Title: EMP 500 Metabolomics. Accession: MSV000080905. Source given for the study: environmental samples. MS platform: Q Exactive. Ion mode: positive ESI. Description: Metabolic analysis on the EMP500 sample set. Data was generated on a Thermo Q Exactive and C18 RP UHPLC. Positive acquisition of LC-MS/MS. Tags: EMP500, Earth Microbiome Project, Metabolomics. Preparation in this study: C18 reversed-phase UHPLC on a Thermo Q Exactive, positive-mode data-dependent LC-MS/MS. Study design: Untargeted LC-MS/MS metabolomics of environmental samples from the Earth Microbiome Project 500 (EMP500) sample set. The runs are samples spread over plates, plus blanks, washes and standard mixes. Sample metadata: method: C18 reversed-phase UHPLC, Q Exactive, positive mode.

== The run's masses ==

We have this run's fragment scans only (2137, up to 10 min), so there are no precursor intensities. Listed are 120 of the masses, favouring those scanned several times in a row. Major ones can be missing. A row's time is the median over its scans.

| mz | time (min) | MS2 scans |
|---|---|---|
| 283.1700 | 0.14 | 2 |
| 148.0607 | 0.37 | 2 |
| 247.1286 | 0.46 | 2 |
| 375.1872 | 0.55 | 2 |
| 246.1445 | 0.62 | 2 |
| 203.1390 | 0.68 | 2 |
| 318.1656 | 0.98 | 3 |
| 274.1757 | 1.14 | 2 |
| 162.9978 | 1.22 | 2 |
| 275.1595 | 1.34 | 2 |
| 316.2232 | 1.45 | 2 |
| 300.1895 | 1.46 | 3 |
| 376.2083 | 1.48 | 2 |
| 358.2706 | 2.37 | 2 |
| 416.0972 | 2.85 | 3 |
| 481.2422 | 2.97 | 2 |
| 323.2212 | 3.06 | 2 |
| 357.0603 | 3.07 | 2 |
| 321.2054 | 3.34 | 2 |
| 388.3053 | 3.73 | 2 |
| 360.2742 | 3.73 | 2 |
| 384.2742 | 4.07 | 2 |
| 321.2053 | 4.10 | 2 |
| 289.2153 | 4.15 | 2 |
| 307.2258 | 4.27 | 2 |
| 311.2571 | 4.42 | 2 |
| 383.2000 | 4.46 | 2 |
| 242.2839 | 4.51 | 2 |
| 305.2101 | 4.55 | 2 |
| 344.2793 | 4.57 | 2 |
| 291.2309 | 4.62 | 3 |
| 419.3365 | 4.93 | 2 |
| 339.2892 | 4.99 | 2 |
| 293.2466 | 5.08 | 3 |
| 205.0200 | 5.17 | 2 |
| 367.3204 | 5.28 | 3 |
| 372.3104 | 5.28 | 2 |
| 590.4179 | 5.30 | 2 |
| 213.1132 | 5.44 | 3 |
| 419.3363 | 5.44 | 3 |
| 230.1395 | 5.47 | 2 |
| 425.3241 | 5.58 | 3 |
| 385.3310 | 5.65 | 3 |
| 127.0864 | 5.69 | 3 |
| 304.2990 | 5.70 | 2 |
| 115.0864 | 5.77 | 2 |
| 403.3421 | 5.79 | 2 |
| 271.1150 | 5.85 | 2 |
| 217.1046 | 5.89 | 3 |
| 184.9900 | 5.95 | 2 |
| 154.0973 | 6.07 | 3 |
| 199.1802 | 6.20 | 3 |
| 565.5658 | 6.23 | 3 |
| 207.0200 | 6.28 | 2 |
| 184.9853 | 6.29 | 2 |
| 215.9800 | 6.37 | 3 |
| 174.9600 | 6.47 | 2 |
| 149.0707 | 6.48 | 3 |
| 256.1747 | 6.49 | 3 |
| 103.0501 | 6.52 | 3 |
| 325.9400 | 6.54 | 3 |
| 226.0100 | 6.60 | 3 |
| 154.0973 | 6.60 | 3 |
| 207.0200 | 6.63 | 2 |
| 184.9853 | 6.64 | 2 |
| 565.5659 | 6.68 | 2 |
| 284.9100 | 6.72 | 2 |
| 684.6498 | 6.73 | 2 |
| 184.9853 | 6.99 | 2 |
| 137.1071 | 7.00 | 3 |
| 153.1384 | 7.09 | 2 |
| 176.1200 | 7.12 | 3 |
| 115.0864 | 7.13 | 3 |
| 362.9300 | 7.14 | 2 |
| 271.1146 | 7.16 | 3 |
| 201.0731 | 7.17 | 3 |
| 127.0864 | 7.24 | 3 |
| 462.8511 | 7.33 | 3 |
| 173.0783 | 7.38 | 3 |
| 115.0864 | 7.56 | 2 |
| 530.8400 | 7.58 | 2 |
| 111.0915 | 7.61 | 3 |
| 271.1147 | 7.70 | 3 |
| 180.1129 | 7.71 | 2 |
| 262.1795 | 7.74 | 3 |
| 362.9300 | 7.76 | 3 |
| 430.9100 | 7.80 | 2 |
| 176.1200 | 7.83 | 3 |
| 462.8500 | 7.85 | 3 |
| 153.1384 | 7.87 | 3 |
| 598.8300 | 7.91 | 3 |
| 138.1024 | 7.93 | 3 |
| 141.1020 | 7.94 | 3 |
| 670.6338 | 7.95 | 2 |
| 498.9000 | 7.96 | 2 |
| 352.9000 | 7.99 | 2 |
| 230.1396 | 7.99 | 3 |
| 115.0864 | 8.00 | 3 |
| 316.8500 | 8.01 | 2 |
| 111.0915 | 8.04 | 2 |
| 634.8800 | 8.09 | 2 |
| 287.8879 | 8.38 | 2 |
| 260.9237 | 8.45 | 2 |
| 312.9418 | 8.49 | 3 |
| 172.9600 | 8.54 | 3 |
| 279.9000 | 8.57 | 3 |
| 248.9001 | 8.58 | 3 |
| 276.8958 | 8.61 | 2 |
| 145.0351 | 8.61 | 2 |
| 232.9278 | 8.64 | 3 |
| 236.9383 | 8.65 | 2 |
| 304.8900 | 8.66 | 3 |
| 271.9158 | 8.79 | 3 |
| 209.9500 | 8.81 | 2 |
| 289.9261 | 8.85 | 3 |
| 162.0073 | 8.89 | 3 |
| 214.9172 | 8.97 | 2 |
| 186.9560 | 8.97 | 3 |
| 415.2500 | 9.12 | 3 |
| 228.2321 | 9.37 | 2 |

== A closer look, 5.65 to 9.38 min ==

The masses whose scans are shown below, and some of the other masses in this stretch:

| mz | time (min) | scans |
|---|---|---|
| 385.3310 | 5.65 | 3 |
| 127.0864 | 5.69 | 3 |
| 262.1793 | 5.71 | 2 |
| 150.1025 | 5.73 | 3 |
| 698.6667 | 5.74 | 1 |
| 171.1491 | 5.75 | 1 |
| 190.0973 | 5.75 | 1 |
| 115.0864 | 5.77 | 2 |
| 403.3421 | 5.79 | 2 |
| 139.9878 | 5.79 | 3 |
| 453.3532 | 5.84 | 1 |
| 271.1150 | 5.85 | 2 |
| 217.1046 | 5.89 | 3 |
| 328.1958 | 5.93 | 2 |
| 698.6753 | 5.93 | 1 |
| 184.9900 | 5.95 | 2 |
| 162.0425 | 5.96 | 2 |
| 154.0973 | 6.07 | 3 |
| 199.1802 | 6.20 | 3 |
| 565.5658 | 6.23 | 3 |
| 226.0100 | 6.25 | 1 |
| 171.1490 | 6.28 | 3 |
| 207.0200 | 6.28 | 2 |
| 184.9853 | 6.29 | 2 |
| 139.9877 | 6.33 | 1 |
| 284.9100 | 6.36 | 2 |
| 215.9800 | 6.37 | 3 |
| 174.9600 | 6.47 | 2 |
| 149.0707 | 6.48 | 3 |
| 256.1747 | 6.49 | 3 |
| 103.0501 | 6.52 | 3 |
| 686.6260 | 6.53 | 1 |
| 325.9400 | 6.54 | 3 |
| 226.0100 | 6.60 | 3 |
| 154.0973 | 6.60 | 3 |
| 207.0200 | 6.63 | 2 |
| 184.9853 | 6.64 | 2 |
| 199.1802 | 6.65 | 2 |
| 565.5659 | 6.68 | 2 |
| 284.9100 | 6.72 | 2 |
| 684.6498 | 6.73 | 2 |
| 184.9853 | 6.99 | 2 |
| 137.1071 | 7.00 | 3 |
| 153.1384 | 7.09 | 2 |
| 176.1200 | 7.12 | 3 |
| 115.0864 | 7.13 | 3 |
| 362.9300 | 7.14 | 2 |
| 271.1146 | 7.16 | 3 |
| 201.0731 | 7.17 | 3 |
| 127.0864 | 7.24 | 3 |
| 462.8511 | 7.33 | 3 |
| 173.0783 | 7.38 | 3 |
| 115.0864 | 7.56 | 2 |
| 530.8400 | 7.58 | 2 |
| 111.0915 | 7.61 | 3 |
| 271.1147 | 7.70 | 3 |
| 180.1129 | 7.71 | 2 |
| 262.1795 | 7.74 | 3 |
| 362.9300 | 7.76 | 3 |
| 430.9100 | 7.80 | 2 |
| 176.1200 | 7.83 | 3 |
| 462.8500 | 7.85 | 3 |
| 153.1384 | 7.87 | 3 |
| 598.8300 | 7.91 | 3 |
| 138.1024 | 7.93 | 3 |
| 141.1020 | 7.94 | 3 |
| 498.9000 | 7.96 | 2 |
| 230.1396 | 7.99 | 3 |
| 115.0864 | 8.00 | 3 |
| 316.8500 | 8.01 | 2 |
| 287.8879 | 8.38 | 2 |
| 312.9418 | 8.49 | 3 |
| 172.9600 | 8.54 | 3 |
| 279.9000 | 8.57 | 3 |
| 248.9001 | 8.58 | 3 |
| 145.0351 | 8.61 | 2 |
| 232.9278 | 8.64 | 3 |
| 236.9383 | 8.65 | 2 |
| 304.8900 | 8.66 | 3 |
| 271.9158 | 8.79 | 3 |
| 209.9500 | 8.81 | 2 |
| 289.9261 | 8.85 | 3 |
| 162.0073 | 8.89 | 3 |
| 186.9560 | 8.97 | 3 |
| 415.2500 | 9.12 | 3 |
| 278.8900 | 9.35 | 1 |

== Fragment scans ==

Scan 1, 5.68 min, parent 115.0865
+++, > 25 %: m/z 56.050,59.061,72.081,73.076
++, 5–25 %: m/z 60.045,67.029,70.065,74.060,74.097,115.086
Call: Ion C5H11N2O+, likely [M+H]+ of C5H10N2O; structure open.
Assigned peaks: 56.050 C3H6N+ (C2H5NO lost); 59.061 C2H7N2+ (C3H4O lost); 60.045 C2H6NO+ (C3H5N lost); 67.029 C3H3N2+; 70.065 C4H8N+ (CH3NO lost); 72.081 C4H10N+ (HNCO lost); 73.076 C3H9N2+ (C2H2O lost); 74.060 C3H8NO+ (C2H3N lost); 115.086 C5H11N2O+ precursor
Chance of each structure for C5H10N2O [M+H]+: N-(1-aminopropylidene)acetamide, CCC(N)=NC(C)=O, p=0.06; N-ethanimidoyl-N-methylacetamide, CC(=N)N(C)C(C)=O, p=0.05; not listed, p=0.89

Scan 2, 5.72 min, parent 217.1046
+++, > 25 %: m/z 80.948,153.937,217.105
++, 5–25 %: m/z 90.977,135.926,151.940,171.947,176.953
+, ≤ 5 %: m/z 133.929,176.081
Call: Likely inorganic or metal-containing ion.

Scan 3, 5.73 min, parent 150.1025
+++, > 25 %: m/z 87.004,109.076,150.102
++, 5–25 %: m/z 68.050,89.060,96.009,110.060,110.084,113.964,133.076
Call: Ion formula C8H12N3+; adduct and structure open.
Assigned peaks: 68.050 C4H6N+ (C4H6N2 lost); 109.076 C6H9N2+ (C2H3N lost); 133.076 C8H9N2+ (NH3 lost); 150.102 C8H12N3+ precursor

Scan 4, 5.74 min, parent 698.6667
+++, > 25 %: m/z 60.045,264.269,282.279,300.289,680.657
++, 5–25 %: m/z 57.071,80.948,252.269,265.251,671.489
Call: Ion C43H88NO5+, likely [M+H]+ of C43H87NO5; structure open.
Assigned peaks: 57.071 C4H9+; 60.045 C2H6NO+; 252.269 C17H34N+; 264.269 C18H34N+; 265.251 C18H33O+; 282.279 C18H36NO+; 300.289 C18H38NO2+; 680.657 C43H86NO4+ (H2O lost)

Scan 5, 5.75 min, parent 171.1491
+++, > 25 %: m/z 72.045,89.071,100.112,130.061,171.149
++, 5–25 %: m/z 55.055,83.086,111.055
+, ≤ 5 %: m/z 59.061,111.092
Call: Ion C9H19N2O+, likely [M+H]+ of C9H18N2O; structure open.
Assigned peaks: 55.055 C4H7+ (C5H12N2O lost); 59.061 C2H7N2+ (C7H12O lost); 72.045 C3H6NO+ (C6H13N lost); 83.086 C6H11+ (C3H8N2O lost); 89.071 C3H9N2O+ (C6H10 lost); 100.112 C6H14N+ (C3H5NO lost); 111.092 C6H11N2+ (C3H8O lost); 171.149 C9H19N2O+ precursor

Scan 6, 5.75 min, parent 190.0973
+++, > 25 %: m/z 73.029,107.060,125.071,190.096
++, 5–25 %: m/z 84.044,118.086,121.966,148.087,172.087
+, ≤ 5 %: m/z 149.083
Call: Precursor loses H2O to 172.087, C2H2O to 148.087. By mass alone: 107.060 C6H7N2+, 84.044 C4H6NO+. Possible markers: 84.044 (glutamate or glutamine fragment). No confident formula. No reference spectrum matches.

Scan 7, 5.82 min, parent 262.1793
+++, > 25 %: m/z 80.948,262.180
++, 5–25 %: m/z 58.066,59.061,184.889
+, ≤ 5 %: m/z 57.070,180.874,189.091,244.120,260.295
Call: Best ion formula, uncertain: C16H24NO2+. This scan alone may not settle the call.

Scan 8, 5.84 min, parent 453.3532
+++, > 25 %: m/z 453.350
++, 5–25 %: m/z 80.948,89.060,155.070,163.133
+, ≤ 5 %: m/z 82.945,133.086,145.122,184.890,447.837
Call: By mass alone: 163.133 C8H19O3+, 89.060 C4H9O2+. Possible markers: 89.060 (polyethylene glycol unit). No confident formula. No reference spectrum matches.

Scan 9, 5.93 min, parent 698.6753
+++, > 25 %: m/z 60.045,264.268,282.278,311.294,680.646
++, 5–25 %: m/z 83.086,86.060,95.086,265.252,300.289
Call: By mass alone: 95.086 C7H11+, 86.060 C4H8NO+, 83.086 C6H11+, 60.045 C2H6NO+. Formula candidates: C47H88NO2+, score 0.37. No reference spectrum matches.

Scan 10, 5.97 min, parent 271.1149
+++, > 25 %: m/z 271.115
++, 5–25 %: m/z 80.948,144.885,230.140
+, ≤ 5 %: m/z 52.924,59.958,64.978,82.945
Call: Likely inorganic or metal-containing ion. This scan alone may not settle the call.

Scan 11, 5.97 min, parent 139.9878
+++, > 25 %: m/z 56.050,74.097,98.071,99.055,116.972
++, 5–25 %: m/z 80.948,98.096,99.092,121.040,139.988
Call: Likely nickel adduct ion: NiC4H6N2+.

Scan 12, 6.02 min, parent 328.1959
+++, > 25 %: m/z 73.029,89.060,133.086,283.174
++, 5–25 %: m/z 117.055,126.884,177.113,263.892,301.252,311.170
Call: [M+NH4]+ of C13H26O8, probably O=COCCOCCOCCOCCOCCOCCO. Likely class: Carboxylic acids and derivatives.
Assigned peaks: 73.029 C3H5O2+; 89.060 C4H9O2+ (*CCOCCO); 117.055 C5H9O3+; 133.086 C6H13O3+ (*CCOCCOCCO); 177.113 C8H17O4+ (*CCOCCOCCOCCO); 283.174 C12H27O7+ (CH3NO lost); 311.170 C13H27O8+ (NH3 lost)
Chance of each structure for C13H26O8 [M+NH4]+: O=COCCOCCOCCOCCOCCOCCO, p=0.75; not listed, p=0.25

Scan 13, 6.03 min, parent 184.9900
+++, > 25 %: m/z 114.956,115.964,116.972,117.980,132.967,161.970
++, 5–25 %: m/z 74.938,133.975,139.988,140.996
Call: Likely inorganic or metal-containing ion.

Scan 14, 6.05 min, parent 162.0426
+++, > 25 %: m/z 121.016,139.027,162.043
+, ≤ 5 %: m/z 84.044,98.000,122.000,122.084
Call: Likely calcium adduct ion: CaC2H10N4O2+.

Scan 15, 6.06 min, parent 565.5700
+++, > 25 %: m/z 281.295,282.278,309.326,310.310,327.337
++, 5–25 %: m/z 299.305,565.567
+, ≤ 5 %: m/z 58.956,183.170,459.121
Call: [M+H]+ of C36H72N2O2; probably N-[2-(hexadecanoylamino)ethyl]octadecanamide, CCCCCCCCCCCCCCCCCC(=O)NCCNC(=O)CCCCCCCCCCCCCCC or a near isomer.
Assigned peaks: 281.295 C18H37N2+; 282.278 C18H36NO+; 299.305 C18H39N2O+; 309.326 C20H41N2+; 310.310 C20H40NO+; 327.337 C20H43N2O+; 565.567 C36H73N2O2+ precursor

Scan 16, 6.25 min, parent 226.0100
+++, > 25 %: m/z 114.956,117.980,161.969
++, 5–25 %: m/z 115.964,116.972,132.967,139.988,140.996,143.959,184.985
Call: Likely inorganic or metal-containing ion.

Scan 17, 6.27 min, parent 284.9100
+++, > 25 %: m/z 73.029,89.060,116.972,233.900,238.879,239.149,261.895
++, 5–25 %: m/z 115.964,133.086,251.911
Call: Likely inorganic or metal-containing ion.

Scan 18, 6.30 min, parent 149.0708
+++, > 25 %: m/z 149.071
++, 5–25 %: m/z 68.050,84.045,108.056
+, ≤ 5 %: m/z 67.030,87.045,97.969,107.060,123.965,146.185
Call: Ion C8H9N2O+, likely [M+H]+ of C8H8N2O; structure open.
Assigned peaks: 67.030 C3H3N2+ (C5H6O lost); 68.050 C4H6N+ (C4H3NO lost); 84.045 C4H6NO+ (C4H3N lost); 107.060 C6H7N2+ (C2H2O lost); 149.071 C8H9N2O+ precursor
Chance of each structure for C8H8N2O [M+H]+: 3-(1H-pyrrol-2-yl)-2H-oxazine, C1=CONC(c2ccc[nH]2)=C1, p=0.08; 3-(1H-pyrrol-3-yloxy)-1H-pyrrole, c1cc(Oc2cc[nH]c2)c[nH]1, p=0.03; not listed, p=0.89

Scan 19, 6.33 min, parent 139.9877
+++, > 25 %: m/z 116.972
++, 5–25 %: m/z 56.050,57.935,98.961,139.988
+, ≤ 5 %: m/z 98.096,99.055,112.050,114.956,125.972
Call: Likely inorganic or metal-containing ion. This scan alone may not settle the call.

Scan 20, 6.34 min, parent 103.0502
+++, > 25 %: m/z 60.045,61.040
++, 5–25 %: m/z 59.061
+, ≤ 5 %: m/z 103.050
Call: [M+H]+ of C3H6N2O2, probably Acetylurea, CC(=O)NC(N)=O.
Assigned peaks: 59.061 C2H7N2+ (CO2 lost); 60.045 C2H6NO+ (HNCO lost); 103.050 C3H7N2O2+ precursor
Chance of each structure for C3H6N2O2 [M+H]+: Acetylurea, CC(=O)NC(N)=O, p=0.80; not listed, p=0.20

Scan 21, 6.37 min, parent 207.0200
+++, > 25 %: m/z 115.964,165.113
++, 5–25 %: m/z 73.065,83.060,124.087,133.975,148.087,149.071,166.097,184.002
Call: No confident formula. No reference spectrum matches.

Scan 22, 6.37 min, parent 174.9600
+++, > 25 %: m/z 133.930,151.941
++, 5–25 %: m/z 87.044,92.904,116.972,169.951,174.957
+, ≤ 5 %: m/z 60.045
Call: Likely inorganic or metal-containing ion.

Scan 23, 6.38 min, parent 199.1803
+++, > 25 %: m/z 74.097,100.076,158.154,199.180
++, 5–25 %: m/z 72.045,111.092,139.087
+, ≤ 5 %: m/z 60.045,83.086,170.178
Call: Ion C11H23N2O+, likely [M+H]+ of C11H22N2O; structure open.
Assigned peaks: 72.045 C3H6NO+ (C8H17N lost); 74.097 C4H12N+ (C7H11NO lost); 100.076 C5H10NO+ (C6H13N lost); 111.092 C6H11N2+ (C5H12O lost); 158.154 C9H20NO+ (C2H3N lost); 199.180 C11H23N2O+ precursor
Chance of each structure for C11H22N2O [M+H]+: 3-cyclohexyl-1,1-diethylurea, CCN(CC)C(=O)NC1CCCCC1, p=0.36; not listed, p=0.64

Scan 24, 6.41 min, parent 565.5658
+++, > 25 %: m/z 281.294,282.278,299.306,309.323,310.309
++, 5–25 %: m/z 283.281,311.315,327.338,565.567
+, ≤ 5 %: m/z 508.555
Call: [M+H]+ of C36H72N2O2; probably N-[2-(hexadecanoylamino)ethyl]octadecanamide, CCCCCCCCCCCCCCCCCC(=O)NCCNC(=O)CCCCCCCCCCCCCCC or a near isomer. Likely class: Fatty Acyls.
Assigned peaks: 281.294 C18H37N2+; 282.278 C18H36NO+; 299.306 C18H39N2O+; 310.309 C20H40NO+; 327.338 C20H43N2O+; 565.567 C36H73N2O2+ precursor

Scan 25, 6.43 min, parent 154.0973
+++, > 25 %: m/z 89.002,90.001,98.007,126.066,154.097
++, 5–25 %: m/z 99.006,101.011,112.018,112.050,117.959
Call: Ion C7H12N3O+, likely [M+H]+ of C7H11N3O; structure open.

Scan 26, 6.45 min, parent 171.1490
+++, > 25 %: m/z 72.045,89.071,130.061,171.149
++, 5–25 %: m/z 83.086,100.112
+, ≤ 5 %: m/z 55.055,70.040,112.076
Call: Ion C9H19N2O+, likely [M+H]+ of C9H18N2O; structure open.
Assigned peaks: 72.045 C3H6NO+ (C6H13N lost); 83.086 C6H11+ (C3H8N2O lost); 89.071 C3H9N2O+ (C6H10 lost); 100.112 C6H14N+ (C3H5NO lost); 112.076 C6H10NO+ (C3H9N lost); 171.149 C9H19N2O+ precursor
Chance of each structure for C9H18N2O [M+H]+: 3-amino-N-cyclohexylpropanamide, NCCC(=O)NC1CCCCC1, p=0.21; 3-amino-N-(1-methylcyclopentyl)propanamide, CC1(NC(=O)CCN)CCCC1, p=0.05; 2-amino-N-cyclohexylpropanamide, CC(N)C(=O)NC1CCCCC1, p=0.03; 3-Cyclohexyl-1,1-dimethylurea, CN(C)C(=O)NC1CCCCC1, p=0.03; not listed, p=0.68

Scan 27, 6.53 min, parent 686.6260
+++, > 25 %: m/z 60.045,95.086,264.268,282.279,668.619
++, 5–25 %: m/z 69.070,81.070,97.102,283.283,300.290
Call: Ion formula C41H84NO6+; adduct and structure open. Likely class: Sphingolipids.
Assigned peaks: 60.045 C2H6NO+; 69.070 C5H9+; 81.070 C6H9+; 95.086 C7H11+; 97.102 C7H13+; 264.268 C18H34N+; 282.279 C18H36NO+; 300.290 C18H38NO2+; 668.619 C41H82NO5+ (H2O lost)

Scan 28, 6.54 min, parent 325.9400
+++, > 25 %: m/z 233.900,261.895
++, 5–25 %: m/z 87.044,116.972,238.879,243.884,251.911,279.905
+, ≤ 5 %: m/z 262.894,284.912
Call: Likely inorganic or metal-containing ion.

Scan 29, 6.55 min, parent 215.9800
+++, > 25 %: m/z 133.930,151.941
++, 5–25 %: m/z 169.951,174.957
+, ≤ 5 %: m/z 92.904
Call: Likely inorganic or metal-containing ion.

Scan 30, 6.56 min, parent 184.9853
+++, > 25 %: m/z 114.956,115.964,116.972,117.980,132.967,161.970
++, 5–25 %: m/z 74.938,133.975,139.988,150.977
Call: Likely inorganic or metal-containing ion.

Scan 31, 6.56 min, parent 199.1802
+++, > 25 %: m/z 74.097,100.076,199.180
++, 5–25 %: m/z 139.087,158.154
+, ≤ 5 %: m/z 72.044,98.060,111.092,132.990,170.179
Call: Ion C11H23N2O+, likely [M+H]+ of C11H22N2O; structure open.
Assigned peaks: 74.097 C4H12N+ (C7H11NO lost); 100.076 C5H10NO+ (C6H13N lost); 158.154 C9H20NO+ (C2H3N lost); 199.180 C11H23N2O+ precursor
Chance of each structure for C11H22N2O [M+H]+: 3-cyclohexyl-1,1-diethylurea, CCN(CC)C(=O)NC1CCCCC1, p=0.36; not listed, p=0.64

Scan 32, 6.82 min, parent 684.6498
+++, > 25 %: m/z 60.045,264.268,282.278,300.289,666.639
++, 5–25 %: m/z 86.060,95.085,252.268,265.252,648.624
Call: Ion formula C42H86NO5+; adduct and structure open. Likely class: Sphingolipids.
Assigned peaks: 60.045 C2H6NO+; 86.060 C4H8NO+; 95.085 C7H11+; 252.268 C17H34N+; 264.268 C18H34N+; 265.252 C18H33O+; 282.278 C18H36NO+; 300.289 C18H38NO2+; 666.639 C42H84NO4+ (H2O lost)

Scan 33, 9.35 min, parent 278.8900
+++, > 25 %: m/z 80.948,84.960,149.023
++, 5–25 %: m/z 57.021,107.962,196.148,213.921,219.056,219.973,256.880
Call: Likely inorganic or metal-containing ion.

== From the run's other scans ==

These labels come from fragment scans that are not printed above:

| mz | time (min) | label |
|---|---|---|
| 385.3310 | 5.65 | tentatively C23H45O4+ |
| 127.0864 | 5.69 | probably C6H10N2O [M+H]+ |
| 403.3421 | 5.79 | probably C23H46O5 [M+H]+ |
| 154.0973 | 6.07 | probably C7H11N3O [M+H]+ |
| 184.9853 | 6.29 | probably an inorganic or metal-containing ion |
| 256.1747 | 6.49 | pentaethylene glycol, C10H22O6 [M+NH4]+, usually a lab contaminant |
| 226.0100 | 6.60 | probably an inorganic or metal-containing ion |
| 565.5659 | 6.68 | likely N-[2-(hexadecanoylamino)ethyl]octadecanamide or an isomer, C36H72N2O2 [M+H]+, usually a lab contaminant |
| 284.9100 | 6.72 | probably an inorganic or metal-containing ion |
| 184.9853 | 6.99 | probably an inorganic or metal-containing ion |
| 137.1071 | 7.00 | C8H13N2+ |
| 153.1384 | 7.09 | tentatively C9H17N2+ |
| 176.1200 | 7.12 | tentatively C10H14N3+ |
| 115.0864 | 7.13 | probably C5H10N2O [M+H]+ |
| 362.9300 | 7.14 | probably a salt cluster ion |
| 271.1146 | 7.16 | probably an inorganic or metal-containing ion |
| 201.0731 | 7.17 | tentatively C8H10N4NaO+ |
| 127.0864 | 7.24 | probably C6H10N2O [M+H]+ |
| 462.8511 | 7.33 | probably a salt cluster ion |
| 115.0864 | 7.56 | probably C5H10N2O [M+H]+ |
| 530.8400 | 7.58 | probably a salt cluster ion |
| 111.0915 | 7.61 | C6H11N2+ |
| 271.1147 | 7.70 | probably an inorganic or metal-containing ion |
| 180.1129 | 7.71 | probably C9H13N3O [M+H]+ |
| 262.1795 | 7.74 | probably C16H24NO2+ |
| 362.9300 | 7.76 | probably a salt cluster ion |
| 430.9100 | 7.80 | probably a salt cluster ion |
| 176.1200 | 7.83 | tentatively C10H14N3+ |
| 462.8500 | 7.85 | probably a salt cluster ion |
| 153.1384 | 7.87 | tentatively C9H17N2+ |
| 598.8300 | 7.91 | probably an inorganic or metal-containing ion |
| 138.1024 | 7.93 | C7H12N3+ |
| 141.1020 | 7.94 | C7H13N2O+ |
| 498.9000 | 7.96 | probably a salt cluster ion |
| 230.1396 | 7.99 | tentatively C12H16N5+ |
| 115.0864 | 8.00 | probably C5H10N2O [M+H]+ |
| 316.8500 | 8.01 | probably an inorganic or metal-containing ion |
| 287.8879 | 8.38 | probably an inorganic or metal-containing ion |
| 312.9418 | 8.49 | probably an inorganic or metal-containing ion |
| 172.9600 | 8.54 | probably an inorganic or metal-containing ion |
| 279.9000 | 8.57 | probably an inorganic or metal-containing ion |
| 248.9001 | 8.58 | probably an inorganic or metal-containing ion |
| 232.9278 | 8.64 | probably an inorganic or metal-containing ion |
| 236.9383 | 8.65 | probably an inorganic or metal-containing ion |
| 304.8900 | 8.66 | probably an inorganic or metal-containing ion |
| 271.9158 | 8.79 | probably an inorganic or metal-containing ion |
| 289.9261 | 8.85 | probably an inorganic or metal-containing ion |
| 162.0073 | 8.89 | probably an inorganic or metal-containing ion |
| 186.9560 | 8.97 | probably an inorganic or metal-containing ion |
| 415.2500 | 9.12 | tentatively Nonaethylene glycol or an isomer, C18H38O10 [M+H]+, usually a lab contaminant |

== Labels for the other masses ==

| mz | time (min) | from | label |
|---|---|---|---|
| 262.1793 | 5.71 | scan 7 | tentatively C16H24NO2+ |
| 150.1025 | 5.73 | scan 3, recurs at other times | C8H12N3+ (perhaps background, or a peak's tail) |
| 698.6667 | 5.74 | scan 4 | probably C43H87NO5 [M+H]+ |
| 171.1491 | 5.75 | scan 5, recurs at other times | probably C9H18N2O [M+H]+ (perhaps background, or a peak's tail) |
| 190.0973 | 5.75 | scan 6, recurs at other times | unknown (perhaps background, or a peak's tail) |
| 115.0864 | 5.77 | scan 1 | probably C5H10N2O [M+H]+ |
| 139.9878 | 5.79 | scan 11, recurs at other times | probably a nickel adduct ion (perhaps background, or a peak's tail) |
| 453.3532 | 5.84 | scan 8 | unknown |
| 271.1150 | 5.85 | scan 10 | probably an inorganic or metal-containing ion |
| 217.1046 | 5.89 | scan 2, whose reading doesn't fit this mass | unknown |
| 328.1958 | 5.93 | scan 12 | likely O=COCCOCCOCCOCCOCCOCCO, C13H26O8 [M+NH4]+, usually a lab contaminant |
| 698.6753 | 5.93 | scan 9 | unknown |
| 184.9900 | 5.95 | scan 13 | probably an inorganic or metal-containing ion |
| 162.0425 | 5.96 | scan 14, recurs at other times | probably a calcium adduct ion (perhaps background, or a peak's tail) |
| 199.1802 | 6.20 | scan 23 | probably C11H22N2O [M+H]+ |
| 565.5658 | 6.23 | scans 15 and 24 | likely N-[2-(hexadecanoylamino)ethyl]octadecanamide or an isomer, C36H72N2O2 [M+H]+, usually a lab contaminant |
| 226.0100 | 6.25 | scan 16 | probably an inorganic or metal-containing ion |
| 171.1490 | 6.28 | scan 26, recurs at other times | probably C9H18N2O [M+H]+ (perhaps background, or a peak's tail) |
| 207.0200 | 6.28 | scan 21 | unknown |
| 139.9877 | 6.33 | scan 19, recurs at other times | probably an inorganic or metal-containing ion (perhaps background, or a peak's tail) |
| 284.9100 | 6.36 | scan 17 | probably an inorganic or metal-containing ion |
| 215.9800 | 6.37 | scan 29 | probably an inorganic or metal-containing ion |
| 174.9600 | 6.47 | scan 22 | probably an inorganic or metal-containing ion |
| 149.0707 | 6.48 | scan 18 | probably C8H8N2O [M+H]+ |
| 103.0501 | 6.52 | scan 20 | likely Acetylurea, C3H6N2O2 [M+H]+ |
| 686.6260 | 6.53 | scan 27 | C41H84NO6+ |
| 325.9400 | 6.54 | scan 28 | probably an inorganic or metal-containing ion |
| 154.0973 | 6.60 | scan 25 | probably C7H11N3O [M+H]+ |
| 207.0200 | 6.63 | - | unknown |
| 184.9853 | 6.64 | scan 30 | probably an inorganic or metal-containing ion |
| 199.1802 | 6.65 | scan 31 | probably C11H22N2O [M+H]+ |
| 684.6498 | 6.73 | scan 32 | C42H86NO5+ |
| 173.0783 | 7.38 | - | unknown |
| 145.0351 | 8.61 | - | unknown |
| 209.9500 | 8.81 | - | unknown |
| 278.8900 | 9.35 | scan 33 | probably an inorganic or metal-containing ion |